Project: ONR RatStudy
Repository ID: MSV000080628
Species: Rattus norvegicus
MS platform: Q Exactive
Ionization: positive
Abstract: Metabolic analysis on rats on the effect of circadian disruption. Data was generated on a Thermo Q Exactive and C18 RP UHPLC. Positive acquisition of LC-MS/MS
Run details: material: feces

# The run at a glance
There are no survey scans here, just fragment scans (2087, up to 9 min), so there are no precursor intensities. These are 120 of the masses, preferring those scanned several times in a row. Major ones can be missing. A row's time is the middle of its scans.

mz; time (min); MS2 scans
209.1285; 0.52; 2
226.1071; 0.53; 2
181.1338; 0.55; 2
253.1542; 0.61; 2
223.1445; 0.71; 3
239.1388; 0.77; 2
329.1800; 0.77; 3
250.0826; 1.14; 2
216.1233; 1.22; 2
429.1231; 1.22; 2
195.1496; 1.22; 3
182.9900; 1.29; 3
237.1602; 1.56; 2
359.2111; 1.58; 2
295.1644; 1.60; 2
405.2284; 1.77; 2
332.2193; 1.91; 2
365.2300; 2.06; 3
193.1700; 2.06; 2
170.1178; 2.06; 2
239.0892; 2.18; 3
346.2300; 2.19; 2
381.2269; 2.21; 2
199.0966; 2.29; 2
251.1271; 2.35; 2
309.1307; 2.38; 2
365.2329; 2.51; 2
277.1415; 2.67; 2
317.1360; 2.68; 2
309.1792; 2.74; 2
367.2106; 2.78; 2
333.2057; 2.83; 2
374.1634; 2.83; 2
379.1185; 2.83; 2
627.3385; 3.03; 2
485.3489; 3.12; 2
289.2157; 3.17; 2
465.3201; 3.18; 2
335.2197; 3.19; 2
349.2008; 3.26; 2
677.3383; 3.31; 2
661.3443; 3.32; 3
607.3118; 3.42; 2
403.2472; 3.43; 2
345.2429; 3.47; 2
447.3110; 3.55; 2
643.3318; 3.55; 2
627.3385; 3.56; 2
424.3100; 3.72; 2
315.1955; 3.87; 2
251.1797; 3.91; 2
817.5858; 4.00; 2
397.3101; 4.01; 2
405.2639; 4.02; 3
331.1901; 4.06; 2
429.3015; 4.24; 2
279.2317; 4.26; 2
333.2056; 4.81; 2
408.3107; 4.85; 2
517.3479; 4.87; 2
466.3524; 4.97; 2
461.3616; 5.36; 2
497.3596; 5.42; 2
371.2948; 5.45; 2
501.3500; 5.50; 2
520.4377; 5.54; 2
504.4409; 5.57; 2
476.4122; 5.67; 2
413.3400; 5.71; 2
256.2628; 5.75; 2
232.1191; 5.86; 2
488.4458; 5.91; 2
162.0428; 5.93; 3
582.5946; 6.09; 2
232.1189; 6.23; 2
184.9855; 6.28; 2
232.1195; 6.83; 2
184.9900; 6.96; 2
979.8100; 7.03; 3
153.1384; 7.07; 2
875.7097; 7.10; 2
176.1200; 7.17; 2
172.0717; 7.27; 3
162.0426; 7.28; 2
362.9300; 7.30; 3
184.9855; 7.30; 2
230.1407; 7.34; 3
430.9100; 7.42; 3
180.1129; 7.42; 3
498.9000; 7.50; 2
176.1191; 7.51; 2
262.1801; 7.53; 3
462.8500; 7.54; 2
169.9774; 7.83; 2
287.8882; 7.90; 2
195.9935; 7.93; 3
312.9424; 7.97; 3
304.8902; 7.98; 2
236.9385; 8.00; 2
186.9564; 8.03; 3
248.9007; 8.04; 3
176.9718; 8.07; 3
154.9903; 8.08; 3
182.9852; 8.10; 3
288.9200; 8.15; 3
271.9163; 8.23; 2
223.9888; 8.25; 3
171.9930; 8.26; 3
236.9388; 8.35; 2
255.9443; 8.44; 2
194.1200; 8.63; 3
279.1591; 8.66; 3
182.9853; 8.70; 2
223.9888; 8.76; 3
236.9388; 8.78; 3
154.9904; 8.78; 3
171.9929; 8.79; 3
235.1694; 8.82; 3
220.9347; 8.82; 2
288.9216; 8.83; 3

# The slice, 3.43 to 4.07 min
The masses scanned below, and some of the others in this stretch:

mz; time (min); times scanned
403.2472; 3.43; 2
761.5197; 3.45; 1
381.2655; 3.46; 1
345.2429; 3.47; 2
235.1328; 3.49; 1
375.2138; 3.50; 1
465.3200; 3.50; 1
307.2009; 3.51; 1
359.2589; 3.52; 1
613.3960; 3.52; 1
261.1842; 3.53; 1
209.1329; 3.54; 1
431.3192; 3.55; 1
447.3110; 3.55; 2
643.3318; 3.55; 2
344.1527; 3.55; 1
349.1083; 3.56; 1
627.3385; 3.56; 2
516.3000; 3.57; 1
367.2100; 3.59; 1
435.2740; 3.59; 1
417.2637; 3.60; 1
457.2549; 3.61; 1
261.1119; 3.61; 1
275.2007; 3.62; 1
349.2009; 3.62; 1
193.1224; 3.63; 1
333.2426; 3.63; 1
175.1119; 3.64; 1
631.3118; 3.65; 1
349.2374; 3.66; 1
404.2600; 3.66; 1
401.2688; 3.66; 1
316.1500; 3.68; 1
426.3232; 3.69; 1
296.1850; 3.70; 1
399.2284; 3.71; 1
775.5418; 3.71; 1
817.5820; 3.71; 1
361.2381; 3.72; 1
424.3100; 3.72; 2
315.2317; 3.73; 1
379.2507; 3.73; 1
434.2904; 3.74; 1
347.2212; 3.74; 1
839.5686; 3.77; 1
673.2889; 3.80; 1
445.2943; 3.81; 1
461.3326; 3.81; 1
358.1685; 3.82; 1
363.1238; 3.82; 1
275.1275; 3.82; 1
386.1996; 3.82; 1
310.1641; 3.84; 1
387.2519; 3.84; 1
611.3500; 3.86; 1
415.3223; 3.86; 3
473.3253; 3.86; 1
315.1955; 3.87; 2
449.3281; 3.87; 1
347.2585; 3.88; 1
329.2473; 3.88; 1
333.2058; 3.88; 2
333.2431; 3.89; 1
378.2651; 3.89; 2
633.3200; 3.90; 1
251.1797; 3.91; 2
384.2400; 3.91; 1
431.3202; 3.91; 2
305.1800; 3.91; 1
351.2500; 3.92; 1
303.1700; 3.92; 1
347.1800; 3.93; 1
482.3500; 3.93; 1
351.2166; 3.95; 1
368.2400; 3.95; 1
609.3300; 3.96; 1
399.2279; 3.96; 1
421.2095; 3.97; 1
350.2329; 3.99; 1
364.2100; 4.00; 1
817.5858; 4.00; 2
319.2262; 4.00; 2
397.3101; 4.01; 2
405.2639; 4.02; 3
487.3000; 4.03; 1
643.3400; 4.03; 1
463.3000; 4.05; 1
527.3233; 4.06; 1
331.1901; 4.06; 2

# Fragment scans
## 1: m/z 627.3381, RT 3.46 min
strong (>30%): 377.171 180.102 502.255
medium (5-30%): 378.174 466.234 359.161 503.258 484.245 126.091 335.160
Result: Likely formula C33H46N4O8 ([M+H]+, ion C33H47N4O8+). Class: Tetrapyrroles and derivatives.

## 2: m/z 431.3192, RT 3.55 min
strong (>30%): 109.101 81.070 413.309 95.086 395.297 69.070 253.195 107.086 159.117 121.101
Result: Ion formula C27H43O4+; adduct and structure open.

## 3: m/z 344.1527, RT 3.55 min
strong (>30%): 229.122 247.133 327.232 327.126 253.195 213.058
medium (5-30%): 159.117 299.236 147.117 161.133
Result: Likely formula C16H22O5S ([M+NH4]+, ion C16H26NO5S+).

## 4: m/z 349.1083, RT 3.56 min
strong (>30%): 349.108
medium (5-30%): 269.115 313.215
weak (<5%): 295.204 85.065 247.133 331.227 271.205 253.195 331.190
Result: Appears at about the same time as scan 3, and together they fit one molecule, C16H22O5S, as [M+NH4]+ there and [M+Na]+ here. So this ion is probably C16H22NaO5S+.

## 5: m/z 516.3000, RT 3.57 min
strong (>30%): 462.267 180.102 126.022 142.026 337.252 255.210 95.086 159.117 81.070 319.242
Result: [M+H]+ of C26H45NO7S. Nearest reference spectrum Taurocholic acid, C12CC(O)C3(C)C(C(C)CCC(=O)NCCS(=O)(=O)O)CCC3C1C(O)CC1CC(O)CCC12C; the fit is partial, so an isomer is as likely.

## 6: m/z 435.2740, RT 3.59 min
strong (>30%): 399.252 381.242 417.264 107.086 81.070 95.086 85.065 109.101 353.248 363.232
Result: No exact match. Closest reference: cholic acid, CC(CCC(=O)O)C1CCC2C3C(O)CC4CC(O)CCC4(C)C3CC(O)C12C ([M+H-H2O]+ 391.2843), shifted by +43.9898 (+CO2). That gives C25H39O6+. The link is tentative.

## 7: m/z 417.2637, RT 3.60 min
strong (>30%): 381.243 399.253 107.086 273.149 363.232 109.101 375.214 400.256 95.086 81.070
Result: Ion formula C25H37O5+; adduct and structure open.

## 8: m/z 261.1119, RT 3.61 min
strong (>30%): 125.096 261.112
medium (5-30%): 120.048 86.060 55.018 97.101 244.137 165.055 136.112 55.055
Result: Ion formula C15H17O4+; adduct and structure open.

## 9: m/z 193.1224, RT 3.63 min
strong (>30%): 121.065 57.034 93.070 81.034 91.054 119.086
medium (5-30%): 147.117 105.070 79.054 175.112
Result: Ion formula C12H17O2+; adduct and structure open.

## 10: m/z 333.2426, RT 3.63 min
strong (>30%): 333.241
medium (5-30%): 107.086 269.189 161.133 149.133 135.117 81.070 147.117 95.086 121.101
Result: Likely formula C21H32O3 ([M+H]+, ion C21H33O3+).
Ranked candidates for C21H32O3 [M+H]+: CC12CCC3C(CCC4CC(O)CCC43C)C1CC=C2C(=O)CO (in silico) 10%; Alfaxalone, CC(=O)C1CCC2C3CCC4CC(O)CCC4(C)C3C(=O)CC12C 7%; CC(=O)C1=CC(O)C2C3CCC4CC(O)CCC4(C)C3CCC12C 6%; CC(=O)C1CC2C3CCC4CC(O)CCC4(C)C3CCC2(C)C1=O 4%; CC(=O)C12OC1CC1C3CCC4CC(O)CCC4(C)C3CCC12C 3%; none of these 70%

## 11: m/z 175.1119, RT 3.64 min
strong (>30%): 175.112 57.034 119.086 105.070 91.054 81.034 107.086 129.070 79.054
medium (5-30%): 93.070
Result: Ion formula C12H15O+; adduct and structure open.

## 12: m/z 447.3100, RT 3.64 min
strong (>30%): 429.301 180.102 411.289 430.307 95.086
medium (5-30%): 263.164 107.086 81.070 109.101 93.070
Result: Ion formula C27H43O5+; adduct and structure open.

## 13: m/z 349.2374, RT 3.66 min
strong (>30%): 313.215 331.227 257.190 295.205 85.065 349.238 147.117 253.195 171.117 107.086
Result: Likely formula C21H32O4 ([M+H]+, ion C21H33O4+).
Ranked candidates for C21H32O4 [M+H]+: CC(=O)C1(O)CCC2C3CCC4CC(O)CCC4(C)C3C(=O)CC21C 18%; Alfadolone, CC12CC(=O)C3C(CCC4CC(O)CCC43C)C1CCC2C(=O)CO 15%; CC(=O)C1CCC2(O)C1(C)CCC1C34CCC(O)CC3CCC12OC4 8%; CC(=O)C1CCC2C3CC(=O)C4CC(O)C(O)CC4(C)C3CCC12C 7%; CC(=O)C1(O)CCC2C3CC(=O)C4CC(O)CCC4(C)C3CCC21C 5%; none of these 47%

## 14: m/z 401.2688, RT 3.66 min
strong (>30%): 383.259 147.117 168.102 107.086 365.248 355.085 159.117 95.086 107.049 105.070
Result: Ion formula C25H37O4+; adduct and structure open.
Ranked candidates for C25H36O4 [M+H]+: Ophiobolin A, CC(C)=CC1CC(C)C2(CCC3(C)CC4C(C(=O)CC4(C)O)C(C=O)=CCC32)O1 15%; none of these 85%

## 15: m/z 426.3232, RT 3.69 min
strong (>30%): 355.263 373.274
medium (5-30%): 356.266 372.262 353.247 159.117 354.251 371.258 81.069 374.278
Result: Ion formula C24H44NO5+; adduct and structure open.

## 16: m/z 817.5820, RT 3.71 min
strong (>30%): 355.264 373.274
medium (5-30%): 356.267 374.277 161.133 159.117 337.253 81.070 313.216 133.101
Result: Ion formula C48H81O10+; adduct and structure open.

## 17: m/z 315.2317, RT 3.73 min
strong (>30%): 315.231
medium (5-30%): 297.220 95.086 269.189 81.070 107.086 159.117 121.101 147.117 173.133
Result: Ion formula C21H31O2+; adduct and structure open.

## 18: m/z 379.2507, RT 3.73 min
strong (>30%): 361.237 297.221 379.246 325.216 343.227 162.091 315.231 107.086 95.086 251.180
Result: Likely formula C22H34O5 ([M+H]+, ion C22H35O5+). Class: Steroids and steroid derivatives.

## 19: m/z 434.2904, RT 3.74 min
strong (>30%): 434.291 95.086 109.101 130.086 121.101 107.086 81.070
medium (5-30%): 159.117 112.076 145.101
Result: Ion formula C25H40NO5+; adduct and structure open.

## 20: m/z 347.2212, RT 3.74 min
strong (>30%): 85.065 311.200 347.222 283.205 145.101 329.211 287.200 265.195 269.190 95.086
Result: Likely formula C21H30O4 ([M+H]+, ion C21H31O4+).

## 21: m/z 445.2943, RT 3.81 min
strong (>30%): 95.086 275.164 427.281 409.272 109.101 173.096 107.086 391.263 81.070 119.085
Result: Ion formula C27H41O5+; adduct and structure open. Another ion of the same compound would help confirm this.

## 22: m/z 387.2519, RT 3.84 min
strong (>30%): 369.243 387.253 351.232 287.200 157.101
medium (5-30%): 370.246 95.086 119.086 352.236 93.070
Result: Ion formula C24H35O4+; adduct and structure open. Class: Steroids and steroid derivatives.

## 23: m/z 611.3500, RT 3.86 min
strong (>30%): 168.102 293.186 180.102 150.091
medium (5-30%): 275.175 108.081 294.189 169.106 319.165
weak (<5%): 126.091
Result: Best ion formula, uncertain: C33H47N4O7+. Class: Tetrapyrroles and derivatives.

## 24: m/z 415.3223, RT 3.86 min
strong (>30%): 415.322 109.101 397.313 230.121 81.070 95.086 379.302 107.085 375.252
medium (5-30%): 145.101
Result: Ion formula C27H43O3+; adduct and structure open.

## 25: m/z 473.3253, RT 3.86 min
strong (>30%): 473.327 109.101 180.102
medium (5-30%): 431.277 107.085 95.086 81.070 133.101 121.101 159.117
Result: Neutral losses: C3H6 to 431.277. Best ion formula, uncertain: C29H45O5+.
Ranked candidates for C29H44O5 [M+H]+: Hecogenin acetate, CC(=O)OC1CCC2(C)C(CCC3C2CC(=O)C2(C)C3CC3OC4(CCC(C)CO4)C(C)C32)C1 9%; Emerione B, CC1=CC2(C)C(C(C)=CC3(C)OC(C)C4(C)OC34)C(C)(C(O)C(C)C(=O)C(C)C)C2C2(C)OC12 4%; none of these 87%

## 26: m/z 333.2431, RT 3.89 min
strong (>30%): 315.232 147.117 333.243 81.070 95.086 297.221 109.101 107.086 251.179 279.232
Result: Ion formula C21H33O3+; adduct and structure open.

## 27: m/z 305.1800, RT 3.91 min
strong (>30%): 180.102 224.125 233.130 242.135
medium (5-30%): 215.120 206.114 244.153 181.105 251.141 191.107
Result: No confident match or formula.

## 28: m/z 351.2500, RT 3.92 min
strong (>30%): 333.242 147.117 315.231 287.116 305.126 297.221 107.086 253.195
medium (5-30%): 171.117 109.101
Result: Low-mass fragments fit 147.117 C11H15+, 109.101 C8H13+, 107.086 C8H11+. Formula candidates: C19H36NaO4+, score 0.21.

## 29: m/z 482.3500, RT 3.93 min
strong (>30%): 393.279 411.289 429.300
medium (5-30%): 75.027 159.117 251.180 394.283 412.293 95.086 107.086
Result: Likely formula C27H44O6 ([M+NH4]+, ion C27H48NO6+). This scan alone may not settle the call.

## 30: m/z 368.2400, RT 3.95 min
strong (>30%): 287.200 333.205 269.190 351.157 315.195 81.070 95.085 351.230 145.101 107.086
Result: Likely formula C20H30O5 ([M+NH4]+, ion C20H34NO5+).

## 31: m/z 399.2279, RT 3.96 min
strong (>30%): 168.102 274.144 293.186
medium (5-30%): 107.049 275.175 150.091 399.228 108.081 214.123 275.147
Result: Likely formula C23H30N2O4 ([M+H]+, ion C23H31N2O4+).

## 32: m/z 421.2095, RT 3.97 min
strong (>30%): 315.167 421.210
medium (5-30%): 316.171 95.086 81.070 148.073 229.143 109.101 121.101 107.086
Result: Comes out with scan 31, and together they fit one molecule, C23H30N2O4, as [M+H]+ there and [M+Na]+ here. That would make the ion C23H30N2NaO4+.

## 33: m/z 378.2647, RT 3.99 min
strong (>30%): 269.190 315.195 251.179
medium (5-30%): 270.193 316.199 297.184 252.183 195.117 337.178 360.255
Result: Likely formula C22H32O4 ([M+NH4]+, ion C22H36NO4+).

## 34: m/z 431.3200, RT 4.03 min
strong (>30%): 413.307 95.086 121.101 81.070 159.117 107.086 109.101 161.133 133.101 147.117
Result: Low-mass fragments fit 159.117 C12H15+, 121.101 C9H13+, 107.086 C8H11+, 95.086 C7H11+, 81.070 C6H9+. Formula candidates: C24H47O4S+, score 0.23.

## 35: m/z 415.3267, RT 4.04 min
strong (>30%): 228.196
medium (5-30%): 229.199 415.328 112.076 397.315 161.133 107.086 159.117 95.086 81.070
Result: Neutral losses: H2O to 397.315. Low-mass fragments fit 161.133 C12H17+, 159.117 C12H15+, 107.086 C8H11+, 95.086 C7H11+, 81.070 C6H9+. Formula candidates: C21H43N4O4+, score 0.58. The first would be C21H42N4O4 as [M+H]+.

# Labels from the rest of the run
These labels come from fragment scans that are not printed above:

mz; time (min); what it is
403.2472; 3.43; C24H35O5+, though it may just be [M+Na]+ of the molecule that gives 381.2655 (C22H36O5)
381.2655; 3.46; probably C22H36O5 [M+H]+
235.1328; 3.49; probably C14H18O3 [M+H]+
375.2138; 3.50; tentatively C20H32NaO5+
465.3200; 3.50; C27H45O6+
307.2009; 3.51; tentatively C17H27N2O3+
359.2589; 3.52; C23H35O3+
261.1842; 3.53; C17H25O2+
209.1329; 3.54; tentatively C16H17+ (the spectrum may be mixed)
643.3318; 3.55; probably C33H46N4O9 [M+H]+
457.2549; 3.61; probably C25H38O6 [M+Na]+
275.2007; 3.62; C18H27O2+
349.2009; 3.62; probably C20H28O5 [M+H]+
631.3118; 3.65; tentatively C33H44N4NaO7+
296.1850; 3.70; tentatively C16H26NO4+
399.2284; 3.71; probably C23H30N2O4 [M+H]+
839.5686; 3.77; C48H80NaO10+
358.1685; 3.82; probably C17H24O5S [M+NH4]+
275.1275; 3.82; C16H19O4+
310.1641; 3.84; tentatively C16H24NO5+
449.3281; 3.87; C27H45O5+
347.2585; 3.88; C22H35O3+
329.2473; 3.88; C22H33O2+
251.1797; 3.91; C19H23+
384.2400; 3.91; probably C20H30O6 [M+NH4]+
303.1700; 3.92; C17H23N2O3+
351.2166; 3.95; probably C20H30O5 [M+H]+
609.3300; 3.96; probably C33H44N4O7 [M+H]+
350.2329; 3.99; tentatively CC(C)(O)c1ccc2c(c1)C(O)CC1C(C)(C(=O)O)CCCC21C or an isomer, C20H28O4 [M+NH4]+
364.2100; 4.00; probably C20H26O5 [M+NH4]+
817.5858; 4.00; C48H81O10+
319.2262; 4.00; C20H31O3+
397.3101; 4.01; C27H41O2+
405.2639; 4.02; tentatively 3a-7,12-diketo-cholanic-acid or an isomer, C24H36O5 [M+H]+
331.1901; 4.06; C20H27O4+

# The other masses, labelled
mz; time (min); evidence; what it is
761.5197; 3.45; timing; probably [2M+H]+ of the molecule that gives 381.2655 (C22H36O5)
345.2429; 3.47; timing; probably [M+H-2H2O]+ of the molecule that gives 381.2655 (C22H36O5)
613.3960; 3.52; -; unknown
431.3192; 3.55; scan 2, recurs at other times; C27H43O4+ (perhaps background, or a peak's tail)
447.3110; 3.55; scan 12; C27H43O5+
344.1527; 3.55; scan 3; probably C16H22O5S [M+NH4]+
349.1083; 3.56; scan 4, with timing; probably [M+Na]+ of the molecule that gives 344.1527 (C16H22O5S)
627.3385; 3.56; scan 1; probably C33H46N4O8 [M+H]+
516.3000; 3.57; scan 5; tentatively Taurocholic acid or an isomer, C26H45NO7S [M+H]+
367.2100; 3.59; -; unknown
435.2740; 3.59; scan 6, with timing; probably [M+H]+ of the molecule that gives 457.2549 (C25H38O6)
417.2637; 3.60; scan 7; C25H37O5+
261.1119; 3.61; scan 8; C15H17O4+
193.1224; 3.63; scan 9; C12H17O2+
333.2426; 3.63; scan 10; probably C21H32O3 [M+H]+
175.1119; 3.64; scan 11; C12H15O+
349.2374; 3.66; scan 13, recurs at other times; probably C21H32O4 [M+H]+ (perhaps background, or a peak's tail)
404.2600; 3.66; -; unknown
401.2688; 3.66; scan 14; C25H37O4+
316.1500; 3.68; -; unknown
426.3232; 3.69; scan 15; C24H44NO5+
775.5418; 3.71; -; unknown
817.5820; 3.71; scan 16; C48H81O10+
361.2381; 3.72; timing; probably [M+H-H2O]+ of the molecule that gives 379.2507 (C22H34O5)
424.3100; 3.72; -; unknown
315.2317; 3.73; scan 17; C21H31O2+
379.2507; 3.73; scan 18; probably C22H34O5 [M+H]+
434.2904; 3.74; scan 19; C25H40NO5+
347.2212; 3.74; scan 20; probably C21H30O4 [M+H]+
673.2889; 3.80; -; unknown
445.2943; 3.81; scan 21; probably C27H41O5+
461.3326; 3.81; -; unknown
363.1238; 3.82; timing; probably [M+Na]+ of the molecule that gives 358.1685 (C17H24O5S)
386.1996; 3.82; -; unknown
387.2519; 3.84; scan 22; C24H35O4+
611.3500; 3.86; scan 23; tentatively C33H47N4O7+
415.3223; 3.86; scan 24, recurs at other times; C27H43O3+ (perhaps background, or a peak's tail)
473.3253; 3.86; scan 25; tentatively C29H45O5+
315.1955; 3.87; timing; probably [M+H-2H2O]+ of the molecule that gives 351.2166 (C20H30O5)
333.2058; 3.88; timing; probably [M+H-H2O]+ of the molecule that gives 351.2166 (C20H30O5)
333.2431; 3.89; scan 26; C21H33O3+
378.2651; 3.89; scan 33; probably C22H32O4 [M+NH4]+
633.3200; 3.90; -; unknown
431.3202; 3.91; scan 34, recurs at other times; unknown (perhaps background, or a peak's tail)
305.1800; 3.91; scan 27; unknown
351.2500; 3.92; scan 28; unknown
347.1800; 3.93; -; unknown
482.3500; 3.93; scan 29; probably C27H44O6 [M+NH4]+
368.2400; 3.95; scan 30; probably C20H30O5 [M+NH4]+
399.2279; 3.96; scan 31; probably C23H30N2O4 [M+H]+
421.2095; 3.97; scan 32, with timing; probably [M+Na]+ of the molecule that gives 399.2279 (C23H30N2O4)
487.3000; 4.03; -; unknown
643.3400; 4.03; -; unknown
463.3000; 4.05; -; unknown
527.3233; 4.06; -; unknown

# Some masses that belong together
- At 3.46 min, 3 masses probably come from one molecule, C22H36O5: 381.2655 [M+H]+, 345.2429 [M+H-2H2O]+ and 761.5197 [2M+H]+.
- At 3.55 min, 2 masses probably come from one molecule, C16H22O5S: 344.1527 [M+NH4]+ and 349.1083 [M+Na]+.
- At 3.61 min, 2 masses probably come from one molecule, C25H38O6: 457.2549 [M+Na]+ and 435.2740 [M+H]+.
- At 3.73 min, 2 masses probably come from one molecule, C22H34O5: 379.2507 [M+H]+ and 361.2381 [M+H-H2O]+.
- At 3.82 min, 2 masses probably come from one molecule, C17H24O5S: 358.1685 [M+NH4]+ and 363.1238 [M+Na]+.
- At 3.95 min, 3 masses probably come from one molecule, C20H30O5: 351.2166 [M+H]+, 333.2058 [M+H-H2O]+ and 315.1955 [M+H-2H2O]+.
- At 3.96 min, 2 masses probably come from one molecule, C23H30N2O4: 399.2279 [M+H]+ and 421.2095 [M+Na]+.